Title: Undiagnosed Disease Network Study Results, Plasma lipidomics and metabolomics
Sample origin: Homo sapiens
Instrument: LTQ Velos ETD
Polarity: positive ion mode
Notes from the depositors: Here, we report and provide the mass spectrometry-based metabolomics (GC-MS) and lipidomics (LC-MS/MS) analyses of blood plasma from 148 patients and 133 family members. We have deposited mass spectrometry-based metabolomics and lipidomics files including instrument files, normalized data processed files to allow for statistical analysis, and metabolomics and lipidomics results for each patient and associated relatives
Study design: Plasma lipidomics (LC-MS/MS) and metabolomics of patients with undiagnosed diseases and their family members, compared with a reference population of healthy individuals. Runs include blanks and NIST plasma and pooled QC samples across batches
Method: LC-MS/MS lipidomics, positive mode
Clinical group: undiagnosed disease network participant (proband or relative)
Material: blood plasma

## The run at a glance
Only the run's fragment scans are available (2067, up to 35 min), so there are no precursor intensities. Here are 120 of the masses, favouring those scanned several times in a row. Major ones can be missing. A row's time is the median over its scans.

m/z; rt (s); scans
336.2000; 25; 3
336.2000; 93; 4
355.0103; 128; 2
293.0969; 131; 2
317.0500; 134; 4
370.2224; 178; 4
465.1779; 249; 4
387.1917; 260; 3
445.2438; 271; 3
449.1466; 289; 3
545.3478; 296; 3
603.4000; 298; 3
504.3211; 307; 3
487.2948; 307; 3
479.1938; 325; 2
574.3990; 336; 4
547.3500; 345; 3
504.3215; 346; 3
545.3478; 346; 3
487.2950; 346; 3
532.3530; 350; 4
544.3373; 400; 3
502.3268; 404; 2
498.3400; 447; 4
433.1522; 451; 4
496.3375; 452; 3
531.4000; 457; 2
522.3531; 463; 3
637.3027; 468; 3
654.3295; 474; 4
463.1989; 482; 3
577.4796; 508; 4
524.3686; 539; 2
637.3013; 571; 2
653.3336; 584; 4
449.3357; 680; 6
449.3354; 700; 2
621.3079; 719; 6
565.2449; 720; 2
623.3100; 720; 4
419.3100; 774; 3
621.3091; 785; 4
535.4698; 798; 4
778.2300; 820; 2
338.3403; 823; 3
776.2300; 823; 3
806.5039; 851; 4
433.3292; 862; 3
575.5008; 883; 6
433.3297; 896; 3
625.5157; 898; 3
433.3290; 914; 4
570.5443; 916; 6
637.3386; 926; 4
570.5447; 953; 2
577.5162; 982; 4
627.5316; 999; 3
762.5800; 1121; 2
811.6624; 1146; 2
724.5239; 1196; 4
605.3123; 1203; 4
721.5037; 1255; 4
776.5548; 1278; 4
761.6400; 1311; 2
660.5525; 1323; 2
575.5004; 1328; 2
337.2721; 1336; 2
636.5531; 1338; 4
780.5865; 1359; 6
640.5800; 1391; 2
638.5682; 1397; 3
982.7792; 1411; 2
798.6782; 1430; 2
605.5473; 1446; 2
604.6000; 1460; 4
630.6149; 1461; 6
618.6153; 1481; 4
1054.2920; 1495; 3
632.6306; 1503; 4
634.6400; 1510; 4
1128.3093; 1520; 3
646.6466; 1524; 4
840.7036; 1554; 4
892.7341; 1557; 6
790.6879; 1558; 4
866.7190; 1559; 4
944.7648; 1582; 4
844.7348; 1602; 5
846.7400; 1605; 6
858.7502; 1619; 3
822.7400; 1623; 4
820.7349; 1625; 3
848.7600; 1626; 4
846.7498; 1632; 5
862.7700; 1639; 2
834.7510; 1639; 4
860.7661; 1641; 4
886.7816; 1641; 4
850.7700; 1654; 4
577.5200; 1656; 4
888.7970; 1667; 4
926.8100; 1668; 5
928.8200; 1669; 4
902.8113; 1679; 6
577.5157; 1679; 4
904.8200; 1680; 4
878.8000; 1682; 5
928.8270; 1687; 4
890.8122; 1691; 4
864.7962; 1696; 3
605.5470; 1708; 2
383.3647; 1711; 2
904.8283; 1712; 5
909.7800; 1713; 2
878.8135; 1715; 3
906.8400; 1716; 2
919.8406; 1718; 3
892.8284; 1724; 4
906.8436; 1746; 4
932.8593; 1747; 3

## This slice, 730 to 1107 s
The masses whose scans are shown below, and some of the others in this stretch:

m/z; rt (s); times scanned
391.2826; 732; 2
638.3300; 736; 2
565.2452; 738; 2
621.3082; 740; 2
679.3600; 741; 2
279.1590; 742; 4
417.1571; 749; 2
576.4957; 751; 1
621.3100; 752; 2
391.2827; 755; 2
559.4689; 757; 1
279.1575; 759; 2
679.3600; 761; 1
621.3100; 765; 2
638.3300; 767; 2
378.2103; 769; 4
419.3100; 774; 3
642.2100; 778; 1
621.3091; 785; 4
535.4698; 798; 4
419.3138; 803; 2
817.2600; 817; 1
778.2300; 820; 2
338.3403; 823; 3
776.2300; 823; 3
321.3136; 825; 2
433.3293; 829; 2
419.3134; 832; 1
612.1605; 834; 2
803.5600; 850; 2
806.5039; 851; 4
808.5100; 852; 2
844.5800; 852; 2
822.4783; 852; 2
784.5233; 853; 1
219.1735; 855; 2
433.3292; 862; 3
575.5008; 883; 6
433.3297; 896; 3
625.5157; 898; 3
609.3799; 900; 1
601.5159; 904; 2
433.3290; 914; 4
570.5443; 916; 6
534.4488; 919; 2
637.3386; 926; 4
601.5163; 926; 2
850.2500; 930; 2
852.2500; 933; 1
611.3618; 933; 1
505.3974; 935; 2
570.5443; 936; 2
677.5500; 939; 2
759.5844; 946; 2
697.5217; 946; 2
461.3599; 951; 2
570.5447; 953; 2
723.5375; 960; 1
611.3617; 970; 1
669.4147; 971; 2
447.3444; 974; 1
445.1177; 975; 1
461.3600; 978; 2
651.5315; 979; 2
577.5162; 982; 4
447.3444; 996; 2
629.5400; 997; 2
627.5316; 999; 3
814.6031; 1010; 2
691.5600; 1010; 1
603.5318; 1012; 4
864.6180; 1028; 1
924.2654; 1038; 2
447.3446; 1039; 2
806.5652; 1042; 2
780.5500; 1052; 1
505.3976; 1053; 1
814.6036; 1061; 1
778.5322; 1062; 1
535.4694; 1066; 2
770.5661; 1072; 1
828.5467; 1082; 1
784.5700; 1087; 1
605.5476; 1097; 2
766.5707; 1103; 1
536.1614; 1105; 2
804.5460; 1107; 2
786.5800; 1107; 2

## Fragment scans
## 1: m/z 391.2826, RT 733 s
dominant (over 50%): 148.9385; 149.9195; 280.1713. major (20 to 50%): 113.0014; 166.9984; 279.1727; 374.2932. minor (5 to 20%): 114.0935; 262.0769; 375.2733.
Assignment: Tentative composition C24H39O4+. A better scan would help confirm this. Much of the strong signal is not assigned to this ion.

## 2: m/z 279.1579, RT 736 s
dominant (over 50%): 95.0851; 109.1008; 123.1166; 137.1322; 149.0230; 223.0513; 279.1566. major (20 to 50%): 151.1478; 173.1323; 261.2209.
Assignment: Likely formula C16H22O4 ([M+H]+, ion C16H23O4+). Likely class: Benzene and substituted derivatives.
Peaks: m/z 279.1566 C16H23O4+ (precursor) | m/z 173.1323 C13H17+ | m/z 151.1478 C11H19+ | m/z 149.0230 C8H5O3+ | m/z 137.1322 C10H17+ | m/z 123.1166 C9H15+ | m/z 109.1008 C8H13+ | m/z 95.0851 C7H11+

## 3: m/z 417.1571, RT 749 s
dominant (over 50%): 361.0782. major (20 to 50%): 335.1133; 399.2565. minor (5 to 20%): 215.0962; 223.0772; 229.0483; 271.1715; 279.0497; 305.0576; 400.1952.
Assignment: Tentative composition C19H31O6P2+. A better scan would help confirm this. Much of the strong signal is not assigned to this ion.

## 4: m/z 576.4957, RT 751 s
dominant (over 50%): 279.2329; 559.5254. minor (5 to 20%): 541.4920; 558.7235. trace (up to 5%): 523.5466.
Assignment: The ion is C36H66NO4+. A better scan would help confirm this. Much of the strong signal is not assigned to this ion.

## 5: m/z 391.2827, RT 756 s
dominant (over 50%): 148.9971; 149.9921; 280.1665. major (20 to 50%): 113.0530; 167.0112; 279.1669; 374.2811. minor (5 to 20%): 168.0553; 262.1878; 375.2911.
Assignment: Tentative composition C24H39O4+. A better scan would help confirm this. Much of the strong signal is not assigned to this ion.

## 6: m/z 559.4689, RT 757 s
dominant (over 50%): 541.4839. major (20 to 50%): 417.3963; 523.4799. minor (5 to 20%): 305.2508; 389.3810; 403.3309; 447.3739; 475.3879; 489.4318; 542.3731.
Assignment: Tentative composition C36H63O4+. A better scan would help confirm this. Much of the strong signal is not assigned to this ion.

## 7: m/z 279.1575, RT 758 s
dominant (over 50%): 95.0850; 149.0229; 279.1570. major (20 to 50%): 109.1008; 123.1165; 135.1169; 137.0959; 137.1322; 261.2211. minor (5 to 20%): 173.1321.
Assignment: Likely formula C16H22O4 ([M+H]+, ion C16H23O4+). Likely class: Benzene and substituted derivatives.
Peaks: m/z 279.1570 C16H23O4+ (precursor) | m/z 173.1321 C13H17+ | m/z 149.0229 C8H5O3+ | m/z 137.1322 C10H17+ | m/z 137.0959 C9H13O+ | m/z 135.1169 C10H15+ | m/z 123.1165 C9H15+ | m/z 109.1008 C8H13+ | m/z 95.0850 C7H11+

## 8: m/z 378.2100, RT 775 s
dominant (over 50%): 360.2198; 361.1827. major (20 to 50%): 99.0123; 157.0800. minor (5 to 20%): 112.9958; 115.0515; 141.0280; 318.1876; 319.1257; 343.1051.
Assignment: The ion is C17H32NO8+. A better scan would help confirm this. Much of the strong signal is not assigned to this ion.

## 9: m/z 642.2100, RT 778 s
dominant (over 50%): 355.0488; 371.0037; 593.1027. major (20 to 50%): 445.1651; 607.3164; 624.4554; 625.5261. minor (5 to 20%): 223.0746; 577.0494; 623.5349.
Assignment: Reads as siloxane background ion. A better scan would help confirm this.

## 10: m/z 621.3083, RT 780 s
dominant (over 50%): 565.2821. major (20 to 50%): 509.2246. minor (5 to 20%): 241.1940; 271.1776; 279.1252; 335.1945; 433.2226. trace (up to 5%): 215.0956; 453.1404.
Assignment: Likely formula C33H50O7P2 ([M+H]+, ion C33H51O7P2+). Likely class: Benzene and substituted derivatives. A better scan would help confirm this.
Peaks: m/z 565.2821 C30H47O6P2+ loss of C3H4O | m/z 241.1940 C18H25+ | m/z 215.0956 C7H21O3P2+
Structure candidates for C33H50O7P2 [M+H]+, most likely first: 29% CC(C)(C)c1ccc(OP2OCC3(CO2)COP(=O)(Oc2ccc(C(C)(C)C)cc2C(C)(C)C)OC3)c(C(C)(C)C)c1 | 3% CC(C)(C)c1ccc(OP2(=O)OCC3(CO2)COP(=O)(c2ccc(C(C)(C)C)cc2C(C)(C)C)OC3)c(C(C)(C)C)c1 (in silico) | 68% not listed

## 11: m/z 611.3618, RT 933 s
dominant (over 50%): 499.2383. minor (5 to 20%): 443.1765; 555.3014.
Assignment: Tentative composition C40H52O3P+. Likely class: Benzene and substituted derivatives.
Peaks: m/z 555.3014 C36H44O3P+ loss of C4H8 | m/z 499.2383 C32H36O3P+ | m/z 443.1765 C28H28O3P+
Structure candidates for C40H51O3P [M+H]+, most likely first: 10% CC(C)(C)c1ccc(OP(Oc2ccc(-c3ccccc3)cc2)Oc2ccc(C(C)(C)C)cc2C(C)(C)C)c(C(C)(C)C)c1 (in silico) | 90% not listed

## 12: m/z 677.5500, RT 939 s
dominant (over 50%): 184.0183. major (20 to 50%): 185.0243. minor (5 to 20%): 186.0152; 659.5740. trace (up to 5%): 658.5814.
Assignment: Reads as inorganic or metal-containing ion. A better scan would help confirm this.

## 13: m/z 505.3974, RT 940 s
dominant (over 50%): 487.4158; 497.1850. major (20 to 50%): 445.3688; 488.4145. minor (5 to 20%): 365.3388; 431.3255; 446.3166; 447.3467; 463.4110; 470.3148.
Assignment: Tentative composition C30H53N2O4+. A better scan would help confirm this. Much of the strong signal is not assigned to this ion.

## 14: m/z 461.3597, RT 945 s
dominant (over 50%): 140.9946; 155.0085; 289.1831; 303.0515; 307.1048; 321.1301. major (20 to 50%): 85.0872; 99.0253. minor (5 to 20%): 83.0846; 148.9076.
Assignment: Tentative composition C29H49O4+. A better scan would help confirm this. Much of the strong signal is not assigned to this ion.

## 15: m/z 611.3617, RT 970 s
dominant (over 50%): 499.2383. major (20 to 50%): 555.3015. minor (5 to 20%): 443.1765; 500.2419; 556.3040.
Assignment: Tentative composition C40H52O3P+.
Peaks: m/z 555.3015 C36H44O3P+ loss of C4H8 | m/z 499.2383 C32H36O3P+ | m/z 443.1765 C28H28O3P+
Structure candidates for C40H51O3P [M+H]+, most likely first: 10% CC(C)(C)c1ccc(OP(Oc2ccc(-c3ccccc3)cc2)Oc2ccc(C(C)(C)C)cc2C(C)(C)C)c(C(C)(C)C)c1 (in silico) | 90% not listed

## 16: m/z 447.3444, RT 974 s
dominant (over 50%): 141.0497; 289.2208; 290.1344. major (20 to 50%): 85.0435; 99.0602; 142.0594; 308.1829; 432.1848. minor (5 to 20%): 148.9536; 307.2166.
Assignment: Tentative composition C28H47O4+. A better scan would help confirm this. Much of the strong signal is not assigned to this ion.

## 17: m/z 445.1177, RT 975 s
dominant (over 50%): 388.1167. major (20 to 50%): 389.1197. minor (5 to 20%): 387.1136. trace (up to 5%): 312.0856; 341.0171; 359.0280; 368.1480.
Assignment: Reads as metal adduct ion.

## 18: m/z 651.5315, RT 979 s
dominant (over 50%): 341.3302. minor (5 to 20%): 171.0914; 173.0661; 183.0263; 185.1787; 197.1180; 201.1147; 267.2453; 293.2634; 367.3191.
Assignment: The ion is C43H71O4+. A better scan would help confirm this. Much of the strong signal is not assigned to this ion.

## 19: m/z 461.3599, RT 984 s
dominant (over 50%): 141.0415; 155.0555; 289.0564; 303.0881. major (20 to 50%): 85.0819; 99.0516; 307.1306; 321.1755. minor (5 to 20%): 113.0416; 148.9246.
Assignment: The ion is C29H49O4+. A better scan would help confirm this. Much of the strong signal is not assigned to this ion.

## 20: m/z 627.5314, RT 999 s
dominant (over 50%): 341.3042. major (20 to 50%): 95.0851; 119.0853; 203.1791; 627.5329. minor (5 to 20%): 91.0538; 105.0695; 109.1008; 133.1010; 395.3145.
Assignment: Tentative composition C41H71O4+.
Peaks: m/z 627.5329 C41H71O4+ (precursor) | m/z 395.3145 C24H43O4+ | m/z 341.3042 C21H41O3+ | m/z 203.1791 C15H23+ | m/z 133.1010 C10H13+ | m/z 119.0853 C9H11+ | m/z 109.1008 C8H13+ | m/z 105.0695 C8H9+ | m/z 95.0851 C7H11+ | m/z 91.0538 C7H7+

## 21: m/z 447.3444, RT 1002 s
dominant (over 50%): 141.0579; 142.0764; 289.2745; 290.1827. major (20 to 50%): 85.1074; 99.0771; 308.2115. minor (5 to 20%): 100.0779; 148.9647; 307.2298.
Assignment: Tentative composition C28H47O4+. Much of the strong signal is not assigned to this ion.

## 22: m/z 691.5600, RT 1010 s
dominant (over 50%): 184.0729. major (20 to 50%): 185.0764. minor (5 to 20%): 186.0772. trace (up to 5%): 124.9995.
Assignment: Reads as inorganic or metal-containing ion. A better scan would help confirm this.

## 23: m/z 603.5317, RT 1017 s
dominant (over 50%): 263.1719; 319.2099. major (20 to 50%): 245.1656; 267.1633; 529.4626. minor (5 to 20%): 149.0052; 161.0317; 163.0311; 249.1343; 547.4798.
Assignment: The ion is C39H71O4+. A better scan would help confirm this.

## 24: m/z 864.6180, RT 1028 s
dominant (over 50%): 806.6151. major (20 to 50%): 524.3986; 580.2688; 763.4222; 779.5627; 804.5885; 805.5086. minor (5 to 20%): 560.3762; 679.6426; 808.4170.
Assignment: Tentative composition C46H90NO11S+. A better scan would help confirm this.

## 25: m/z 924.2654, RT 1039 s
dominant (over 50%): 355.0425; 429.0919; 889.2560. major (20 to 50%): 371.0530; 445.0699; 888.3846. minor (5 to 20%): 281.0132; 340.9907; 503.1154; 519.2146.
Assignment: Reads as siloxane background ion. A better scan would help confirm this.

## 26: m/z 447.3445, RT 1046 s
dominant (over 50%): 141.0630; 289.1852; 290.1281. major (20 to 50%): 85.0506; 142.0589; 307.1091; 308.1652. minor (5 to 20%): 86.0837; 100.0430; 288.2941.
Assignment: Tentative composition C28H47O4+. A better scan would help confirm this. Much of the strong signal is not assigned to this ion.

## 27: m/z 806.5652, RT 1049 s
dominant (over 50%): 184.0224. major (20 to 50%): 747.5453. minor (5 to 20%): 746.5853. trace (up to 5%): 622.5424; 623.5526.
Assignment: Tentative composition C46H81NO8P+. A better scan would help confirm this.

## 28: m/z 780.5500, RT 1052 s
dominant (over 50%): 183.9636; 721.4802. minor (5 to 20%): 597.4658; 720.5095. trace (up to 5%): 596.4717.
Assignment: Likely the lipid PC 36:5 (C44H78NO8P, [M+H]+). A better scan would help confirm this.
Peaks: m/z 721.4802 C41H70O8P+ loss of C3H9N | m/z 597.4658 C42H61O2+ | m/z 183.9636 C2H3NO7P+

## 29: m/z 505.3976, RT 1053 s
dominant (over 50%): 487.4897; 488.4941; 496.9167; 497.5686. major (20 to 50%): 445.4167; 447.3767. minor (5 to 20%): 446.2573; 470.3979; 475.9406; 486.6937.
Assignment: Tentative composition C30H53N2O4+. A better scan would help confirm this. Much of the strong signal is not assigned to this ion.

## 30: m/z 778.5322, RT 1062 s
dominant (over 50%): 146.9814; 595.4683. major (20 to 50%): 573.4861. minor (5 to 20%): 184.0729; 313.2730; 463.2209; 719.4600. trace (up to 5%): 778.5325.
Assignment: Tentative composition C42H78NNaO8P+. Likely class: Glycerophospholipids.
Peaks: m/z 778.5325 C42H78NNaO8P+ (precursor) | m/z 719.4600 C39H69NaO8P+ loss of C3H9N | m/z 573.4861 C37H65O4+ | m/z 463.2209 C23H37NaO6P+ | m/z 313.2730 C19H37O3+ | m/z 146.9814 C2H5NaO4P+

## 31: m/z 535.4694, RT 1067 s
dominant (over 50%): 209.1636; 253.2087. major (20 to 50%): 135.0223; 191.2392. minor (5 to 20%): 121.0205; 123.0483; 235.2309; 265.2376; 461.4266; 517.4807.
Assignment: The ion is C34H63O4+. A better scan would help confirm this.

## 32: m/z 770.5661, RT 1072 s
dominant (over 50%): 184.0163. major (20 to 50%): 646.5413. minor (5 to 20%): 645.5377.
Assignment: Tentative composition C43H81NO8P+. A better scan would help confirm this.

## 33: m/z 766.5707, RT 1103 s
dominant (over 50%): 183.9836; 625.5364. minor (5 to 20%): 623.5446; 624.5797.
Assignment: Tentative composition C44H81NO7P+.

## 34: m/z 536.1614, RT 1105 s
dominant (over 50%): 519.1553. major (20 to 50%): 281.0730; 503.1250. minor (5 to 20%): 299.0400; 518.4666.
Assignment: Reads as siloxane background ion. A better scan would help confirm this.

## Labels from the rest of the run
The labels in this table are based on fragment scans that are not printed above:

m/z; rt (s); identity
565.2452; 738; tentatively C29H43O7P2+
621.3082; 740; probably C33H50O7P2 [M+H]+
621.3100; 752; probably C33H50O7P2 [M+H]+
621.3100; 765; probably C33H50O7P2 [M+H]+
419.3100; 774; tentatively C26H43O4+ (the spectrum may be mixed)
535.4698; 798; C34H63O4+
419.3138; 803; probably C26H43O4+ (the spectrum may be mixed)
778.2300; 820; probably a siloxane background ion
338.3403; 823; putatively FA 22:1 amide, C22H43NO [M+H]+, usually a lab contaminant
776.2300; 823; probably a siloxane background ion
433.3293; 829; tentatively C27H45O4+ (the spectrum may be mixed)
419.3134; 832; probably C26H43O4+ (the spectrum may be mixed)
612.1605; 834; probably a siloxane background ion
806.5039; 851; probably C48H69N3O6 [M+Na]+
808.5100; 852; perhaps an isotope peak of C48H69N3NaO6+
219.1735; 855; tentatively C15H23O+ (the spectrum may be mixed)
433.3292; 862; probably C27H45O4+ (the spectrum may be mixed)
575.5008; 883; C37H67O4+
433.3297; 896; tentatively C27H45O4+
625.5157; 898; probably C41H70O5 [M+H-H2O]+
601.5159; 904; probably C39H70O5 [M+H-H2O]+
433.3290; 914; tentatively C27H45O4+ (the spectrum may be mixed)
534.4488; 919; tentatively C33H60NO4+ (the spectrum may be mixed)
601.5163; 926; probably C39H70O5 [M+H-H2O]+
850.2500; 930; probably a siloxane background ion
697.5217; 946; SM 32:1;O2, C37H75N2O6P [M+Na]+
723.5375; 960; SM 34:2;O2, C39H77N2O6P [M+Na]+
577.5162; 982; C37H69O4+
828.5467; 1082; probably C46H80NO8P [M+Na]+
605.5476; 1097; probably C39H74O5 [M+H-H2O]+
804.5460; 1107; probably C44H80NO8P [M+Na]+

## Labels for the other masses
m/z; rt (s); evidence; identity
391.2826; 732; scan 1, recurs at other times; tentatively C24H39O4+ (the spectrum may be mixed) (perhaps background, or a peak's tail)
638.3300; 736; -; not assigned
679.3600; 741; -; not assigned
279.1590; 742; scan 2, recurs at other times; probably C16H22O4 [M+H]+ (perhaps background, or a peak's tail)
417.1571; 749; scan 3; tentatively C19H31O6P2+ (the spectrum may be mixed)
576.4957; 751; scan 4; probably C36H66NO4+ (the spectrum may be mixed)
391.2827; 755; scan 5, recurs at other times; tentatively C24H39O4+ (the spectrum may be mixed) (perhaps background, or a peak's tail)
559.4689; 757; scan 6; tentatively C36H63O4+ (the spectrum may be mixed)
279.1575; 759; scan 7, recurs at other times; probably C16H22O4 [M+H]+ (perhaps background, or a peak's tail)
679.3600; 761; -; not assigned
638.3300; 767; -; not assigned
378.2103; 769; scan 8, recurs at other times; probably C17H32NO8+ (the spectrum may be mixed) (perhaps background, or a peak's tail)
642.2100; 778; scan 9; probably a siloxane background ion
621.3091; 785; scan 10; probably C33H50O7P2 [M+H]+
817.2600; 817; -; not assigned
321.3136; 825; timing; probably [M+H-NH3]+ of the molecule that gives 338.3403 (putatively FA 22:1 amide), usually a lab contaminant
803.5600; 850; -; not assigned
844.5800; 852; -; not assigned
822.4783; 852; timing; probably [M+K]+ of the molecule that gives 806.5039 (C48H69N3O6)
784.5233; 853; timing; probably [M+H]+ of the molecule that gives 806.5039 (C48H69N3O6)
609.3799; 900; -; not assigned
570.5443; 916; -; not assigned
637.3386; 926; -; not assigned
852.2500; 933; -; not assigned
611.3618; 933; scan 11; tentatively C40H52O3P+
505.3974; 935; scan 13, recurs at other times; tentatively C30H53N2O4+ (the spectrum may be mixed) (perhaps background, or a peak's tail)
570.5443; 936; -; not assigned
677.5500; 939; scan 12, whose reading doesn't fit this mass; not assigned
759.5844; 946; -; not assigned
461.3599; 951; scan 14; tentatively C29H49O4+ (the spectrum may be mixed)
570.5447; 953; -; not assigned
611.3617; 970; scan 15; tentatively C40H52O3P+
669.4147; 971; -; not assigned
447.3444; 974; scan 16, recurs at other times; tentatively C28H47O4+ (the spectrum may be mixed) (perhaps background, or a peak's tail)
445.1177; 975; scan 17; probably a metal adduct ion
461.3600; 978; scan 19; probably C29H49O4+ (the spectrum may be mixed)
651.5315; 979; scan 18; probably C43H71O4+ (the spectrum may be mixed)
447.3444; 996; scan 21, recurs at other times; tentatively C28H47O4+ (the spectrum may be mixed) (perhaps background, or a peak's tail)
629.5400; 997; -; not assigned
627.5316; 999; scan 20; tentatively C41H71O4+
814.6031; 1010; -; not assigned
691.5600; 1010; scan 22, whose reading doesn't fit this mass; not assigned
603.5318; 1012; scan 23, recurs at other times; probably C39H71O4+ (perhaps background, or a peak's tail)
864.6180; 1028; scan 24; tentatively C46H90NO11S+
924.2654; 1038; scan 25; probably a siloxane background ion
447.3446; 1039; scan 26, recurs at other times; tentatively C28H47O4+ (the spectrum may be mixed) (perhaps background, or a peak's tail)
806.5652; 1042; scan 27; tentatively C46H81NO8P+
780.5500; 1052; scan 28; likely PC 36:5, C44H78NO8P [M+H]+
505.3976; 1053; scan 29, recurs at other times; tentatively C30H53N2O4+ (the spectrum may be mixed) (perhaps background, or a peak's tail)
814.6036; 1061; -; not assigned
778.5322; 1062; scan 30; tentatively C42H78NNaO8P+
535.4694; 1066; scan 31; probably C34H63O4+
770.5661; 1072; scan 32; tentatively C43H81NO8P+
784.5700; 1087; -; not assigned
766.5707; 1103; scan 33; tentatively C44H81NO7P+
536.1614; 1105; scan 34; probably a siloxane background ion
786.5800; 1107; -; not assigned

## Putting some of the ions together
- At 823 s, 2 masses probably come from one molecule, putatively FA 22:1 amide (C22H43NO), usually a lab contaminant: 338.3403 [M+H]+ and 321.3136 [M+H-NH3]+.
- At 851 s, 3 masses probably come from one molecule, C48H69N3O6: 806.5039 [M+Na]+, 784.5233 [M+H]+ and 822.4783 [M+K]+.